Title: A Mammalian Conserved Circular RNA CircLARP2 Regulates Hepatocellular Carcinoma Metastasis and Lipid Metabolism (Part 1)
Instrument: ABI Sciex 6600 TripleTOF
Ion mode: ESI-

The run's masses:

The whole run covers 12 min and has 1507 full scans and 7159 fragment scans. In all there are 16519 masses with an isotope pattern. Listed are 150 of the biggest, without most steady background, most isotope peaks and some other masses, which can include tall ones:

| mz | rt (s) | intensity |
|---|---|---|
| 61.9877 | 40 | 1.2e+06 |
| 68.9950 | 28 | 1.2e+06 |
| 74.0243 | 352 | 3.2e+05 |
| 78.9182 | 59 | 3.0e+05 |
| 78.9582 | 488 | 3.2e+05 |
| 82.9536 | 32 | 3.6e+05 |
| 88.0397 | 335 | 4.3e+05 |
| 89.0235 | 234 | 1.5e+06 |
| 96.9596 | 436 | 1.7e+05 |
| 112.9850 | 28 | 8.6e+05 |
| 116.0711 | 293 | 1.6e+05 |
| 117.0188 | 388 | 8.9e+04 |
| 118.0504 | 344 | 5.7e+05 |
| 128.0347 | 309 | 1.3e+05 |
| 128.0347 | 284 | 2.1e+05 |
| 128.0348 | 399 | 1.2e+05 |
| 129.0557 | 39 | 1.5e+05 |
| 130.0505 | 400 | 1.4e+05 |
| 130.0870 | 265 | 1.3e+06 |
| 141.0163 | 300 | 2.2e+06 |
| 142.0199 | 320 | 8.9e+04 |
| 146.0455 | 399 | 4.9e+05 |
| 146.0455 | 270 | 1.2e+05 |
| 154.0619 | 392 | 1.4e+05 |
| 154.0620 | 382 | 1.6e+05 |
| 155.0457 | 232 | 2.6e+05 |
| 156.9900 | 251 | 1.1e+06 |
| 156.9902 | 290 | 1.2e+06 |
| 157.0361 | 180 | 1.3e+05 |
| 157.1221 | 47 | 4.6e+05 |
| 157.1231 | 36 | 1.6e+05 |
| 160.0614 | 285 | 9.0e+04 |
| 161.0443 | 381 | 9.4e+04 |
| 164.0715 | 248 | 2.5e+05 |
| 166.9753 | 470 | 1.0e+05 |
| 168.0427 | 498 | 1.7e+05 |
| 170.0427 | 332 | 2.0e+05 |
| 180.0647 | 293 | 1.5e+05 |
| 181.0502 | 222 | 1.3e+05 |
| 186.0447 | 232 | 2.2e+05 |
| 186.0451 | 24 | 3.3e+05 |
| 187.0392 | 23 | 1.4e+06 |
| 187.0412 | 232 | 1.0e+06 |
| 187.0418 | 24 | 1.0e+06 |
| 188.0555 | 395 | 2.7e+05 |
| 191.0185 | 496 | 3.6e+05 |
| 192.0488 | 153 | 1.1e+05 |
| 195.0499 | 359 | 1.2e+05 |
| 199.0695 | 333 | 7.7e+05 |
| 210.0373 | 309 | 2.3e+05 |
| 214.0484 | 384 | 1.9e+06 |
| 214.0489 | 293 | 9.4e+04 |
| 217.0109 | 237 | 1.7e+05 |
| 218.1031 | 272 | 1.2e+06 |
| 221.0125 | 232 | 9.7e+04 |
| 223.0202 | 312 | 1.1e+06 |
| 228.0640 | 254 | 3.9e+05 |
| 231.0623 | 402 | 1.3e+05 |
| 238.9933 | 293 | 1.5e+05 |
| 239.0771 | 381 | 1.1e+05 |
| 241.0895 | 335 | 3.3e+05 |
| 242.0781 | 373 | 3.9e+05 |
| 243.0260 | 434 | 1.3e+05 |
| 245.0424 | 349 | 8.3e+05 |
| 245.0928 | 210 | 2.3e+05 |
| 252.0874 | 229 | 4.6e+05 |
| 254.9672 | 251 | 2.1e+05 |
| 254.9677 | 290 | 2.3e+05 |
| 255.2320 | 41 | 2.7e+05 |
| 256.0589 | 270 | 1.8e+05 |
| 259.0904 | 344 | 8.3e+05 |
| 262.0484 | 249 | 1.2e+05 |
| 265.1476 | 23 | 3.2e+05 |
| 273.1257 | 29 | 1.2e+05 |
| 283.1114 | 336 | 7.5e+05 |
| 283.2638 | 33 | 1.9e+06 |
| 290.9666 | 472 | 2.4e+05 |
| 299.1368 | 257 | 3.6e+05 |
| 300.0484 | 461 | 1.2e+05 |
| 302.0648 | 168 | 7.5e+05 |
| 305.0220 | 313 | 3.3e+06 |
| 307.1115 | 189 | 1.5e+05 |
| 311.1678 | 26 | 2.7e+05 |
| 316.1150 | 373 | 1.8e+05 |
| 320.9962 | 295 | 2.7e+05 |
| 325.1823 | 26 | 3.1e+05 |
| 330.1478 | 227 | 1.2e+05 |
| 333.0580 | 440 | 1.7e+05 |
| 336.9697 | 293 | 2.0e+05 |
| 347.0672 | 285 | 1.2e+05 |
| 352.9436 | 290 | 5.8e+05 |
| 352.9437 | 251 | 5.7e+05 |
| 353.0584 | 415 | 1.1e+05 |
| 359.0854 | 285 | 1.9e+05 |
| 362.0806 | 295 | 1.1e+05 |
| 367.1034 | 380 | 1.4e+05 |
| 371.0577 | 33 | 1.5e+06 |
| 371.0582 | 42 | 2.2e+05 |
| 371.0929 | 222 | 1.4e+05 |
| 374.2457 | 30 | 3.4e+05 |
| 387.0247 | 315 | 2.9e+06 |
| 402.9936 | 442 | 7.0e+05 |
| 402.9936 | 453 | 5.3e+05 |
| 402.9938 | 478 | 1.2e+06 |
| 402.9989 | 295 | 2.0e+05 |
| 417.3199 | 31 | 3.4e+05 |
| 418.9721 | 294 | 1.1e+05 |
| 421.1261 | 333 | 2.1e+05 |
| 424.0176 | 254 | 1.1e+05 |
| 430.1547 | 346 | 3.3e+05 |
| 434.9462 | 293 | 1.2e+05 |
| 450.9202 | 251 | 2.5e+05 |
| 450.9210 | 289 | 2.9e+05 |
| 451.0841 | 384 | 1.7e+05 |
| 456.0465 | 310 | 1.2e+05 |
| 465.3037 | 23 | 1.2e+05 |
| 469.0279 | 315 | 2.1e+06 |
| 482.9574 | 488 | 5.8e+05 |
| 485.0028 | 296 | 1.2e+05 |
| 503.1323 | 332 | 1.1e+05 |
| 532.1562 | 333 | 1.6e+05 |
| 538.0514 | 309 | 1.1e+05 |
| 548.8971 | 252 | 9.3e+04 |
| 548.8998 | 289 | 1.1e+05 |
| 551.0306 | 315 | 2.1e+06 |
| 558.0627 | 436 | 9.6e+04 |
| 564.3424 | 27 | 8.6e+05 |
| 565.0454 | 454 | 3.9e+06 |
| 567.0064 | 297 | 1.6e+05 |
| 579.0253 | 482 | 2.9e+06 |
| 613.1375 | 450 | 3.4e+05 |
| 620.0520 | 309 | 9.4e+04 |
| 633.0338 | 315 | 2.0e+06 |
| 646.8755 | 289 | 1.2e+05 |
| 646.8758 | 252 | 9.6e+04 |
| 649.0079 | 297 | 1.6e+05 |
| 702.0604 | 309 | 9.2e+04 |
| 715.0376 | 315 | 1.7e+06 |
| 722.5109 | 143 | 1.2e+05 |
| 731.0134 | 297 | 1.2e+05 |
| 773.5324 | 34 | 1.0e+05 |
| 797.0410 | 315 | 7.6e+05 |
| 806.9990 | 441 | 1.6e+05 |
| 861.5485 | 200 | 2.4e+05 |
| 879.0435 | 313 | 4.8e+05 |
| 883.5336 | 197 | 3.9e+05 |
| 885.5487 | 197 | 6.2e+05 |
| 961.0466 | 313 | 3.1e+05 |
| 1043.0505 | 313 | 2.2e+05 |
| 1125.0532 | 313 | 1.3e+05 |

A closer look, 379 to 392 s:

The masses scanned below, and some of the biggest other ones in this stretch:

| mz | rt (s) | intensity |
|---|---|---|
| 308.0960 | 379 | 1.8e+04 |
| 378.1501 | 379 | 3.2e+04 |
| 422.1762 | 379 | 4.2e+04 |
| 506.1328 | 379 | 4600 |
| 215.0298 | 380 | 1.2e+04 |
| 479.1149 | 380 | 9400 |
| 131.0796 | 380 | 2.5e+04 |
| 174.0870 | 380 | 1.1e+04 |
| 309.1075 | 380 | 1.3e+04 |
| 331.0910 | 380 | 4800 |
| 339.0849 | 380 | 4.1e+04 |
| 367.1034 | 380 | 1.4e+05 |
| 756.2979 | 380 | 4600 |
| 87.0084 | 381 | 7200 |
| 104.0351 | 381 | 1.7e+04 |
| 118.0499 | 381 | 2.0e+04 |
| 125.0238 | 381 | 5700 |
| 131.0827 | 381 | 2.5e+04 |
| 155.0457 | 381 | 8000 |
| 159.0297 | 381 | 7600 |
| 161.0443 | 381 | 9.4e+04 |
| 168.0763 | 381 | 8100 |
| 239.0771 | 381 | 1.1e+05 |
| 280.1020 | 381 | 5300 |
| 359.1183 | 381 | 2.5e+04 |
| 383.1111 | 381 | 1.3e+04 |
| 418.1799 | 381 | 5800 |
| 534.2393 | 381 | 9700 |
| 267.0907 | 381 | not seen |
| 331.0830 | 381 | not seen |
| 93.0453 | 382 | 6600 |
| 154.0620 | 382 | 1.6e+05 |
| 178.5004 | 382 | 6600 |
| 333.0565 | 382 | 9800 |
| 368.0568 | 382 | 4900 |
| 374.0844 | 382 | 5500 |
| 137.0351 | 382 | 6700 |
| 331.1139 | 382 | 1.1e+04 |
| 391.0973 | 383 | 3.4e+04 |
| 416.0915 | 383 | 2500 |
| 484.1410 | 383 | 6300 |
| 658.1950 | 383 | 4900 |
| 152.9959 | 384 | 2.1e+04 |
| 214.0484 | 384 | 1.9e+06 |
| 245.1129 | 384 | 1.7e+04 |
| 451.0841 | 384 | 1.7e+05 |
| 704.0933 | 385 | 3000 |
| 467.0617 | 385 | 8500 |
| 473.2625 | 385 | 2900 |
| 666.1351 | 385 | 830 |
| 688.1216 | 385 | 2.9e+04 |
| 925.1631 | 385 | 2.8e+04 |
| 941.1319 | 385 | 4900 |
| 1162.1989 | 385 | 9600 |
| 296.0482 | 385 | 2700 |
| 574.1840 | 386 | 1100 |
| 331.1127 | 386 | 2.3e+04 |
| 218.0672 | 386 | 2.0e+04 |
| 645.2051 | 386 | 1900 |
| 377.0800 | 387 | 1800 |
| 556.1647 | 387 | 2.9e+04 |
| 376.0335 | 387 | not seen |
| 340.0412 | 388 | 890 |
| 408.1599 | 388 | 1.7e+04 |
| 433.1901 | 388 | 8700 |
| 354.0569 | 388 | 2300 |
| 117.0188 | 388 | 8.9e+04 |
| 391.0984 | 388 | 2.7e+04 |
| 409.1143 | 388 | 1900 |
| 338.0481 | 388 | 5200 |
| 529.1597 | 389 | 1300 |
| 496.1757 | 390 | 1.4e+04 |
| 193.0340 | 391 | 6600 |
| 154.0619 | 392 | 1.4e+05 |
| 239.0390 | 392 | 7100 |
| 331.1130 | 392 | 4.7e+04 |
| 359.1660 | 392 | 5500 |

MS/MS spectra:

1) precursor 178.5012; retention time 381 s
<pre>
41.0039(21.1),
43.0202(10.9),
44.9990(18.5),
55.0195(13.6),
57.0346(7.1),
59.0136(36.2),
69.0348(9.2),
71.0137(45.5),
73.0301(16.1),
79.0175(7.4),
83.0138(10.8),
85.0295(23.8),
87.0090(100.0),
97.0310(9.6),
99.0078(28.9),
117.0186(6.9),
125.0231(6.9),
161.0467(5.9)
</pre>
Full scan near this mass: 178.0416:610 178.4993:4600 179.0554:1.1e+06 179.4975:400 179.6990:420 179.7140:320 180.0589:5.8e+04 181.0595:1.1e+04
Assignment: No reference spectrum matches. No confident formula. The spectrum may be mixed.

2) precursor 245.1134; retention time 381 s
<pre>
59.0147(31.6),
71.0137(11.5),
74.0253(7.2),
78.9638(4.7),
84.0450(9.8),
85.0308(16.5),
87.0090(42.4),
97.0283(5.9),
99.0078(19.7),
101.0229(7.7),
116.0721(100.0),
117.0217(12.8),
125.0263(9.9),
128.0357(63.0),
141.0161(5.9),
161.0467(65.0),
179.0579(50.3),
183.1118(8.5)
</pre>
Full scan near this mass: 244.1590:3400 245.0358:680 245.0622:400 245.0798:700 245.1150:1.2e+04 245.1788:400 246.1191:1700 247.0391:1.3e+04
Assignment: Composition C10H17N2O5-; not identified further.
Annotated peaks:
- m/z 59.0147 C2H3O2-
- m/z 71.0137 C3H3O2-
- m/z 74.0253 C2H4NO2-
- m/z 84.0450 C4H6NO-
- m/z 87.0090 C3H3O3-
- m/z 97.0283 C5H5O2-
- m/z 99.0078 C4H3O3-
- m/z 101.0229 C4H5O3-
- m/z 116.0721 C5H10NO2-
- m/z 128.0357 C5H6NO3-
- m/z 183.1118 C9H15N2O2- (CH2O3 lost)

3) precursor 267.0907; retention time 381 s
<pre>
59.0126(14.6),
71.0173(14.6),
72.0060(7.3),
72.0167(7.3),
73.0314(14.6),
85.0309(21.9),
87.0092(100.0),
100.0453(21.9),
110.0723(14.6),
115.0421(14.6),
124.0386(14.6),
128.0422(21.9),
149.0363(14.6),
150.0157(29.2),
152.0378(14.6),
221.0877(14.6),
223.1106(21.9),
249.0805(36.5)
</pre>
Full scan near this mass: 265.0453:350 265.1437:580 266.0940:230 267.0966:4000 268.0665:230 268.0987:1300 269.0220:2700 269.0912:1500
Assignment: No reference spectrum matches. No confident formula. Precursor loses H2O to 249.0805. By mass alone: 87.0092 C3H3O3-, 59.0126 C2H3O2-.

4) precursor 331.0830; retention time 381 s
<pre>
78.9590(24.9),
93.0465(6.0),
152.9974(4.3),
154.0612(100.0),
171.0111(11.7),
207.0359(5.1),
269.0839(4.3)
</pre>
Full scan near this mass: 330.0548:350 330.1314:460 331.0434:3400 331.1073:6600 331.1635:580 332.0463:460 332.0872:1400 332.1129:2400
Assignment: Best ion formula, uncertain: C17H15O7-. Another ion of the same compound would help confirm this. Much of the strong signal is not assigned to this ion.

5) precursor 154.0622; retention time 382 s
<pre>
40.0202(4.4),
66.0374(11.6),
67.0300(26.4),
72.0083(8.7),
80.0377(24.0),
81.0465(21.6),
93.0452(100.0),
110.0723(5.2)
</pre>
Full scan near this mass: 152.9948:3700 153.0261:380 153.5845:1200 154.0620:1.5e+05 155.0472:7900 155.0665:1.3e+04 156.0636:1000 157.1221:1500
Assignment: [M-H]- of histidine (C6H9N3O2); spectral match. NC(Cc1cnc[nH]1)C(=O)O.
Annotated peaks:
- m/z 67.0300 C3H3N2- (C3H5NO2 lost)
- m/z 72.0083 C2H2NO2- (C4H6N2 lost)
- m/z 81.0465 C4H5N2- from *Cc1cnc[nH]1
- m/z 93.0452 C5H5N2- (CH3NO2 lost)
- m/z 110.0723 C5H8N3- (CO2 lost)

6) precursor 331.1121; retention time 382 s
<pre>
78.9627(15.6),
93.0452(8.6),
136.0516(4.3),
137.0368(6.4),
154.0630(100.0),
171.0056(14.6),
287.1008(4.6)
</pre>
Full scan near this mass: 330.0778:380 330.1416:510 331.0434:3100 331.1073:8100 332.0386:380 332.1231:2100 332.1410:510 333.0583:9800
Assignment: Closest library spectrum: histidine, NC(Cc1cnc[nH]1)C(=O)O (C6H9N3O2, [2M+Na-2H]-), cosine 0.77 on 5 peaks; too weak to name it. No confident formula.

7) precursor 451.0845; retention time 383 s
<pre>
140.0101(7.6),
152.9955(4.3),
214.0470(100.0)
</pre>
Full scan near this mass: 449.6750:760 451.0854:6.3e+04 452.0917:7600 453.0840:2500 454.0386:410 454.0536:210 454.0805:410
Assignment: Best ion formula, uncertain: C10H26N2NaO12P2-. Another ion of the same compound would help confirm this.

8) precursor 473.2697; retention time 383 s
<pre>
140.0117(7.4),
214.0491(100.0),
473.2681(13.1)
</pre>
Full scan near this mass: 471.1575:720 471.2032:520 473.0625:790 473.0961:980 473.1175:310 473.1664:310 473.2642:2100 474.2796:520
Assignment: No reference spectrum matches. Ranked ion formulas (unconfirmed): C23H41N2O6S-, score 0.11.

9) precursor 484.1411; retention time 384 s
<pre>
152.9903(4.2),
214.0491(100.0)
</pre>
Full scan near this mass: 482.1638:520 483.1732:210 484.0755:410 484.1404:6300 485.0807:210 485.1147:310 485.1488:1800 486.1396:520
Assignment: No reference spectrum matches. Ranked ion formulas (unconfirmed): C21H27NO10P-, score 0.11.

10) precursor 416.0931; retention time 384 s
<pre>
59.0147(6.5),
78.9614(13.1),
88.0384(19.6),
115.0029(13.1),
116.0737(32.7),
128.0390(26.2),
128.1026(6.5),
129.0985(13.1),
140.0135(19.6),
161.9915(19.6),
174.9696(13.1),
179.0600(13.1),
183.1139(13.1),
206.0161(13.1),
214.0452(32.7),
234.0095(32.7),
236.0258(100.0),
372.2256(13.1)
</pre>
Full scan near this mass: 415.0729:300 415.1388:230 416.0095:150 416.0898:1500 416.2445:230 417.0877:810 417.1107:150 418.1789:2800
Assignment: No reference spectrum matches. No confident formula. By mass alone: 115.0029 C4H3O4-, 59.0147 C2H3O2-.

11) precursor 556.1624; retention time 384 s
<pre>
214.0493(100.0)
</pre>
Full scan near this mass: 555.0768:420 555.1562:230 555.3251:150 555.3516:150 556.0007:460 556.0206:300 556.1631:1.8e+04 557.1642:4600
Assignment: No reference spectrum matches. Ranked ion formulas (unconfirmed): C17H35NO17P-, score 0.11.

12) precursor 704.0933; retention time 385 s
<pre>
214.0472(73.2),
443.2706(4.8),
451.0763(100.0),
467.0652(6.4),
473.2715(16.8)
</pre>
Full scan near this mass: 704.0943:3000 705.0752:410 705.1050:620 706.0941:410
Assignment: Formula only (level 4): ion C24H28F2NO19S-; adduct uncertain.
Annotated peaks:
- m/z 214.0472 C13H6F2N-

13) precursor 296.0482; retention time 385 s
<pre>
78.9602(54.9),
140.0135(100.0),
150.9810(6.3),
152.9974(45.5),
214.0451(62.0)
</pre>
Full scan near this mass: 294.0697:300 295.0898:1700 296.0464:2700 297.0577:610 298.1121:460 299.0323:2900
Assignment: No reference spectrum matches. Ranked ion formulas (unconfirmed): C14H12ClFNO3-, score 0.16.

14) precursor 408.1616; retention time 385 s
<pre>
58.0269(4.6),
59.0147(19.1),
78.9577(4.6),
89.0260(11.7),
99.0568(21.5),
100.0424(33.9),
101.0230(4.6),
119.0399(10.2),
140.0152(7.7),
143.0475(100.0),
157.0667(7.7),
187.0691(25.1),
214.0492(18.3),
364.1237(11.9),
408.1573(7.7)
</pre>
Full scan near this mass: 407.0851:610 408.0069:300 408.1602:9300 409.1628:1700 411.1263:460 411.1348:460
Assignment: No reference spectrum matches. No confident formula. By mass alone: 99.0568 C4H7N2O-, 59.0147 C2H3O2-.

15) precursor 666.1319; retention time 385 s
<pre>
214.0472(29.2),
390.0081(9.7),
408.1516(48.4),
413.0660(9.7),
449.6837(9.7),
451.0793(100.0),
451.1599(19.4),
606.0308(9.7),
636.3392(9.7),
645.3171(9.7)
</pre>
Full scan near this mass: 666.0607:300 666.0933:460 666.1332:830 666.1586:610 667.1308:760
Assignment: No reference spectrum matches. No confident formula. The spectrum may be mixed.

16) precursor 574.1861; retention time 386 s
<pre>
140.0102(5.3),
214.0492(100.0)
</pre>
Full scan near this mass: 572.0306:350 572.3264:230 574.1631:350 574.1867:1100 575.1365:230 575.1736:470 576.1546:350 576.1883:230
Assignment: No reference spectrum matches. Ranked ion formulas (unconfirmed): C21H37NO15P-, score 0.22; C28H33NO10P-, score 0.09.

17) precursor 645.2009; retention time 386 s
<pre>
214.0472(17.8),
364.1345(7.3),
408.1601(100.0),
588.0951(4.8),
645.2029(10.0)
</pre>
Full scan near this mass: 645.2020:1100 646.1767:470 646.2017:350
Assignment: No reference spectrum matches. No confident formula.

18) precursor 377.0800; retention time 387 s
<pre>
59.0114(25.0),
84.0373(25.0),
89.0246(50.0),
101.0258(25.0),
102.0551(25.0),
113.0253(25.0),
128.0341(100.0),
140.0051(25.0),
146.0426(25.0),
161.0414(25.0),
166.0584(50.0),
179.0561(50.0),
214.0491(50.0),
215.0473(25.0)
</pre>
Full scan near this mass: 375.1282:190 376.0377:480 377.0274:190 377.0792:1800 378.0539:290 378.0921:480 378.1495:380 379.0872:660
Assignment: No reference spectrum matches. No confident formula. By mass alone: 113.0253 C5H5O3-, 102.0551 C4H8NO2-.

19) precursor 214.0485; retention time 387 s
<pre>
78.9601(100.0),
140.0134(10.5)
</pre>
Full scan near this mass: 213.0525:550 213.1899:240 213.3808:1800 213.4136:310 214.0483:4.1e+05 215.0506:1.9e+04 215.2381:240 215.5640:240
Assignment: Composition C5H13NO6P-; not identified further. Likely class: Glycerophospholipids.
Annotated peaks:
- m/z 78.9601 O3P-

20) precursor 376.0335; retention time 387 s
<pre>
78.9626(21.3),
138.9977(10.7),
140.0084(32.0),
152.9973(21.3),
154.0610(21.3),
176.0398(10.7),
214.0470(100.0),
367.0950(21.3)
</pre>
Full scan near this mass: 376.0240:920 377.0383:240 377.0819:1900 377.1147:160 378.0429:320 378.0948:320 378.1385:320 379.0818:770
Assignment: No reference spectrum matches. Ranked ion formulas (unconfirmed): C16H11ClN3O6-, score 0.10.

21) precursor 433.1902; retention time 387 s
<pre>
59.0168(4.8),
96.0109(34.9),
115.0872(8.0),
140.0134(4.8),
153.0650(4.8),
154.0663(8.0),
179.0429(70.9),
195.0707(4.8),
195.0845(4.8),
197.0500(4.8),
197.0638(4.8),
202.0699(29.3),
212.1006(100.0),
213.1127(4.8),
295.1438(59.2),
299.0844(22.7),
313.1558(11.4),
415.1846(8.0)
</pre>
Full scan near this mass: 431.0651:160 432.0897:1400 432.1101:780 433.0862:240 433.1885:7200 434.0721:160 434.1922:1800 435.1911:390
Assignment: Best ion formula, uncertain: C17H29N4O9-.
Chance of each structure for C17H30N4O9 [M-H]-:
- CC(=O)NC1C(NC(=O)CC(NC(=O)C(N)C(C)C)C(=O)O)OC(CO)C(O)C1O (in silico) 16%
- something else 84%
Annotated peaks:
- m/z 115.0872 C5H11N2O-
- m/z 153.0650 C7H9N2O2-
- m/z 154.0663 C11H8N-
- m/z 299.0844 C7H15N4O9-
- m/z 415.1846 C17H27N4O8- (H2O lost)

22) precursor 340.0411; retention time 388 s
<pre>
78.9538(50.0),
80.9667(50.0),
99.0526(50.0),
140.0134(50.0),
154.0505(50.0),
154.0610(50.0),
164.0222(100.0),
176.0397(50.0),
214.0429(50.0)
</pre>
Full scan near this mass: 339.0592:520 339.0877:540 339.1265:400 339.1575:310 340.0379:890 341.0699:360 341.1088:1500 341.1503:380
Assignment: Best ion formula, uncertain: C8H14F3NO8P-. Another ion of the same compound would help confirm this.
Annotated peaks:
- m/z 140.0134 C6H3FNO2-
- m/z 214.0429 C6H11F2NO3P-

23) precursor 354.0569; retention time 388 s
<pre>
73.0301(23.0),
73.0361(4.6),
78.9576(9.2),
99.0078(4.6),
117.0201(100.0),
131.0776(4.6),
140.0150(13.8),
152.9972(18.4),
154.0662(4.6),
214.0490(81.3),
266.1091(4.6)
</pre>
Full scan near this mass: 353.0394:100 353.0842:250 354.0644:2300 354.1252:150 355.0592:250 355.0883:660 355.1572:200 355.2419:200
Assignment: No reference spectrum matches. Ranked ion formulas (unconfirmed): C16H17ClNO4S-, score 0.27. By mass alone: 73.0301 C3H5O2-.

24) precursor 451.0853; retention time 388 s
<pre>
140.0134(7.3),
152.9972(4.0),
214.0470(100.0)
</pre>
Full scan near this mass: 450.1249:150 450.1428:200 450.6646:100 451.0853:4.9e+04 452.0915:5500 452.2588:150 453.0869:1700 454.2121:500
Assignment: Best ion formula, uncertain: C10H26N2NaO12P2-. Another ion of the same compound would help confirm this.

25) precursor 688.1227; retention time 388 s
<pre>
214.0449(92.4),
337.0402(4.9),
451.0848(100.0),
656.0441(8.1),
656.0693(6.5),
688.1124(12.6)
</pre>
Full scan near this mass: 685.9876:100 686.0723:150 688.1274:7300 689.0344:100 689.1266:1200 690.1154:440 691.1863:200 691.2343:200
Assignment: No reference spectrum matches. No confident formula.

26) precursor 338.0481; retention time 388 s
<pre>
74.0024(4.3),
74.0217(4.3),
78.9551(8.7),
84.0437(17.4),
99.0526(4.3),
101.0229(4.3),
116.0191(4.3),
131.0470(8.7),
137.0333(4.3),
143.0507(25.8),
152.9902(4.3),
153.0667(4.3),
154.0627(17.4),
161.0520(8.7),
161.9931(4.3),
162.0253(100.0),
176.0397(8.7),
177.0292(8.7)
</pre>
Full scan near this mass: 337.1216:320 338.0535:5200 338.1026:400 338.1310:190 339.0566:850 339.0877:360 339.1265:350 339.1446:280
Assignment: C10H16N3O6S2-; most likely C10H17N3O6S2 as [M-H]-. No structure assigned. Likely class: Carboxylic acids and derivatives.
Chance of each structure for C10H17N3O6S2 [M-H]-:
- CC(=O)NC(CSSCC(N)C(=O)NCC(=O)O)C(=O)O (in silico) 22%
- something else 78%
Annotated peaks:
- m/z 84.0437 C4H6NO-
- m/z 131.0470 C4H7N2O3-
- m/z 153.0667 C7H9N2O2-
- m/z 177.0292 C8H5N2O3-

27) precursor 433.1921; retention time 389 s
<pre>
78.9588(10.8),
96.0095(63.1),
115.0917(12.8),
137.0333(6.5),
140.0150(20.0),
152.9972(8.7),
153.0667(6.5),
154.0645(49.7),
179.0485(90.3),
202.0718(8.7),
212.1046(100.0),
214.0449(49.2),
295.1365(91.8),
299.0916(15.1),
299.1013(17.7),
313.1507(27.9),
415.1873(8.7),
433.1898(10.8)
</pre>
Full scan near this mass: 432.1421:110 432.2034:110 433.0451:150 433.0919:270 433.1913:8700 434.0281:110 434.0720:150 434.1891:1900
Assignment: Best ion formula, uncertain: C17H29N4O9-.
Chance of each structure for C17H30N4O9 [M-H]-:
- CC(=O)NC1C(NC(=O)CC(NC(=O)C(N)C(C)C)C(=O)O)OC(CO)C(O)C1O (in silico) 16%
- something else 84%
Annotated peaks:
- m/z 96.0095 C4H2NO2-
- m/z 153.0667 C7H9N2O2-
- m/z 154.0645 C11H8N-
- m/z 179.0485 C13H7O-
- m/z 202.0718 C8H12NO5-
- m/z 214.0449 C7H8N3O5-
- m/z 295.1365 C12H23O8-
- m/z 433.1898 precursor

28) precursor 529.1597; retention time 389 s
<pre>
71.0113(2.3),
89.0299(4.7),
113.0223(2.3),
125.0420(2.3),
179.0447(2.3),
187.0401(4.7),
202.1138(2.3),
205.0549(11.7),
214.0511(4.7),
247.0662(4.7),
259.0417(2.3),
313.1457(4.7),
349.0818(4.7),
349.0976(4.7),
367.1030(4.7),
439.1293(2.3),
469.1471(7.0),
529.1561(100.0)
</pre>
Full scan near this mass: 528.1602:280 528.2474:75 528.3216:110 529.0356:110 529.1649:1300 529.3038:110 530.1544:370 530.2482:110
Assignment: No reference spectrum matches. No confident formula. Precursor loses C6H10O5 to 367.1030, C6H12O6 to 349.0976, C12H20O10 to 205.0549.

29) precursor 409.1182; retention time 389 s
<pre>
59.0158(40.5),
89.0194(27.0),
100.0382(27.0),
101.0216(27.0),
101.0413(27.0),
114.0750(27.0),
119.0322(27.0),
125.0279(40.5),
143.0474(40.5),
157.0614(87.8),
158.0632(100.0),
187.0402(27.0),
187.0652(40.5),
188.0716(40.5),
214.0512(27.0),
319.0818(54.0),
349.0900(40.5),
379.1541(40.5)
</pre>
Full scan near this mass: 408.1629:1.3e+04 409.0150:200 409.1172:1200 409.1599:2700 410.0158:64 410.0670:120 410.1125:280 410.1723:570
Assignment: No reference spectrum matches. Ranked ion formulas (unconfirmed): C17H21N4O6S-, score 0.22. The spectrum may be mixed.

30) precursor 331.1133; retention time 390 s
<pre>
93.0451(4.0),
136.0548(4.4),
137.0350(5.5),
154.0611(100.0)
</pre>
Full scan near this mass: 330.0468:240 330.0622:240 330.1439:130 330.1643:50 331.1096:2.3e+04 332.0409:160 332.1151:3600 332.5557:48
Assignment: C6H9N3O2, seen as [2M+Na-2H]-. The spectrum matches histidine, C(=O)(O)C(N)Cc1cnc[nH]1 (MSI level 2). Belongs to Carboxylic acids and derivatives.
Annotated peaks:
- m/z 93.0451 C5H5N2-
- m/z 137.0350 C6H5N2O2- from *C(Cc1cnc[nH]1)C(=O)O
- m/z 154.0611 C6H8N3O2-

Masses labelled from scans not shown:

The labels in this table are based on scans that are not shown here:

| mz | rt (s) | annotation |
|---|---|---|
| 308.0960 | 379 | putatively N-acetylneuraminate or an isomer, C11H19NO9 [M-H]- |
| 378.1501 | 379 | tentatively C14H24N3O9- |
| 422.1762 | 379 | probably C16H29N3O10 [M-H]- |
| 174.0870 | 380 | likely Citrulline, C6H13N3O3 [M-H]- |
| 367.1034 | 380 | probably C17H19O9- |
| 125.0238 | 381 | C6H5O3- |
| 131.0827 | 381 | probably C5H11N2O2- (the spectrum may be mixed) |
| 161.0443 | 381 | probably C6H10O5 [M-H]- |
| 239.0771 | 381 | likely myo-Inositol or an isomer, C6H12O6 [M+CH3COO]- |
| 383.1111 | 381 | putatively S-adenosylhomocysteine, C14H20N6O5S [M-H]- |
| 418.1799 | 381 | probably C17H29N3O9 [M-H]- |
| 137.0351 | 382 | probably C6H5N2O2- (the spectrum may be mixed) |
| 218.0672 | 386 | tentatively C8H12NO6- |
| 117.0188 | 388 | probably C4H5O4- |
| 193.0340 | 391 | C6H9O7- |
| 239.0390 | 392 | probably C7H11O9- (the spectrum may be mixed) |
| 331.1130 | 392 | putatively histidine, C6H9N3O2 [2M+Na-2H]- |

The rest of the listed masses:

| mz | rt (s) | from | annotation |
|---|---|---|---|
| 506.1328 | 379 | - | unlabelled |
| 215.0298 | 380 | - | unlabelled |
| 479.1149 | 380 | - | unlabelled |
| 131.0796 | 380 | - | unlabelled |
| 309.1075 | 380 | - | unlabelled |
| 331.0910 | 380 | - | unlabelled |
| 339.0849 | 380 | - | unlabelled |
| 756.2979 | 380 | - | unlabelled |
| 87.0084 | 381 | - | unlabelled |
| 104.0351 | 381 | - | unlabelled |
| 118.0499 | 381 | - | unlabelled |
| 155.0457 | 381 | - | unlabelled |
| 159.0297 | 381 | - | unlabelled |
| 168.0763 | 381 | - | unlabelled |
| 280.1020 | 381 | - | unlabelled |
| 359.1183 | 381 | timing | probably [2M-H]- of the molecule that gives 239.0771 (likely myo-Inositol or an isomer) |
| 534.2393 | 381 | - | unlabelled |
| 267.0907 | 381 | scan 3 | unlabelled |
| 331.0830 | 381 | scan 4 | tentatively C17H15O7- (the spectrum may be mixed) (not in the survey scan, so doubtful) |
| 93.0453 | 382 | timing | probably an in-source fragment of the molecule that gives 154.0620 (putatively histidine) |
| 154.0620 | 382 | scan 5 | putatively histidine, C6H9N3O2 [M-H]- |
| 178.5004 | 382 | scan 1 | unlabelled |
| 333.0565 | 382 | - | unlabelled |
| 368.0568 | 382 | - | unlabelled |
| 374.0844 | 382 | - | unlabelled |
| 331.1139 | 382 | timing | probably [2M+Na-2H]- of the molecule that gives 154.0620 (putatively histidine) |
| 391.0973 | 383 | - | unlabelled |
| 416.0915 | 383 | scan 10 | unlabelled |
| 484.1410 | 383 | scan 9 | unlabelled |
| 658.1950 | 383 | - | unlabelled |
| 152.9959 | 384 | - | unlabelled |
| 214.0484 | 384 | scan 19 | C5H13NO6P- |
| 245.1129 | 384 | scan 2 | C10H17N2O5- |
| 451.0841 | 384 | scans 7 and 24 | tentatively C10H26N2NaO12P2- |
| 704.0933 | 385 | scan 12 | C24H28F2NO19S- |
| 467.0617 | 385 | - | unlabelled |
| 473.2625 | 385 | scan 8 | unlabelled |
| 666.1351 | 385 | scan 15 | unlabelled |
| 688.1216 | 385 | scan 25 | unlabelled |
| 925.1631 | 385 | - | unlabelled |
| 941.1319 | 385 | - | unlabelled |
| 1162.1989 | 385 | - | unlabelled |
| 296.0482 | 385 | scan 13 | unlabelled |
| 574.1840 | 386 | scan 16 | unlabelled |
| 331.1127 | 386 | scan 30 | putatively histidine, C6H9N3O2 [2M+Na-2H]- |
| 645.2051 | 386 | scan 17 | unlabelled |
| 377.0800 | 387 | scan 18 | unlabelled |
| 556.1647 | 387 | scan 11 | unlabelled |
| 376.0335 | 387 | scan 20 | unlabelled |
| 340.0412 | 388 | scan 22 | tentatively C8H14F3NO8P- |
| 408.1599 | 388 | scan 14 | unlabelled |
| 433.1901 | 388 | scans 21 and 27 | tentatively C17H29N4O9- |
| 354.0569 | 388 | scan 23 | unlabelled |
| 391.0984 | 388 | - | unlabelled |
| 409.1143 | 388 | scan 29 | unlabelled |
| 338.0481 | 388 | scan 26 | probably C10H17N3O6S2 [M-H]- |
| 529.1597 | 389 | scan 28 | unlabelled |
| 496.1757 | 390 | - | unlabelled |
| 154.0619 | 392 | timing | probably [M-H]- of the molecule that gives 331.1130 (putatively histidine) |
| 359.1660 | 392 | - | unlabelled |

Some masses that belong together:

- At 381 s, 2 masses probably come from one molecule, likely myo-Inositol or an isomer (C6H12O6): 239.0771 [M+CH3COO]- and 359.1183 [2M-H]-.
- At 382 s, 3 masses probably come from one molecule, putatively histidine (C6H9N3O2): 154.0620 [M-H]-, 331.1139 [2M+Na-2H]- and 93.0453 fragment.
- At 392 s, 2 masses probably come from one molecule, putatively histidine (C6H9N3O2): 331.1130 [2M+Na-2H]- and 154.0619 [M-H]-.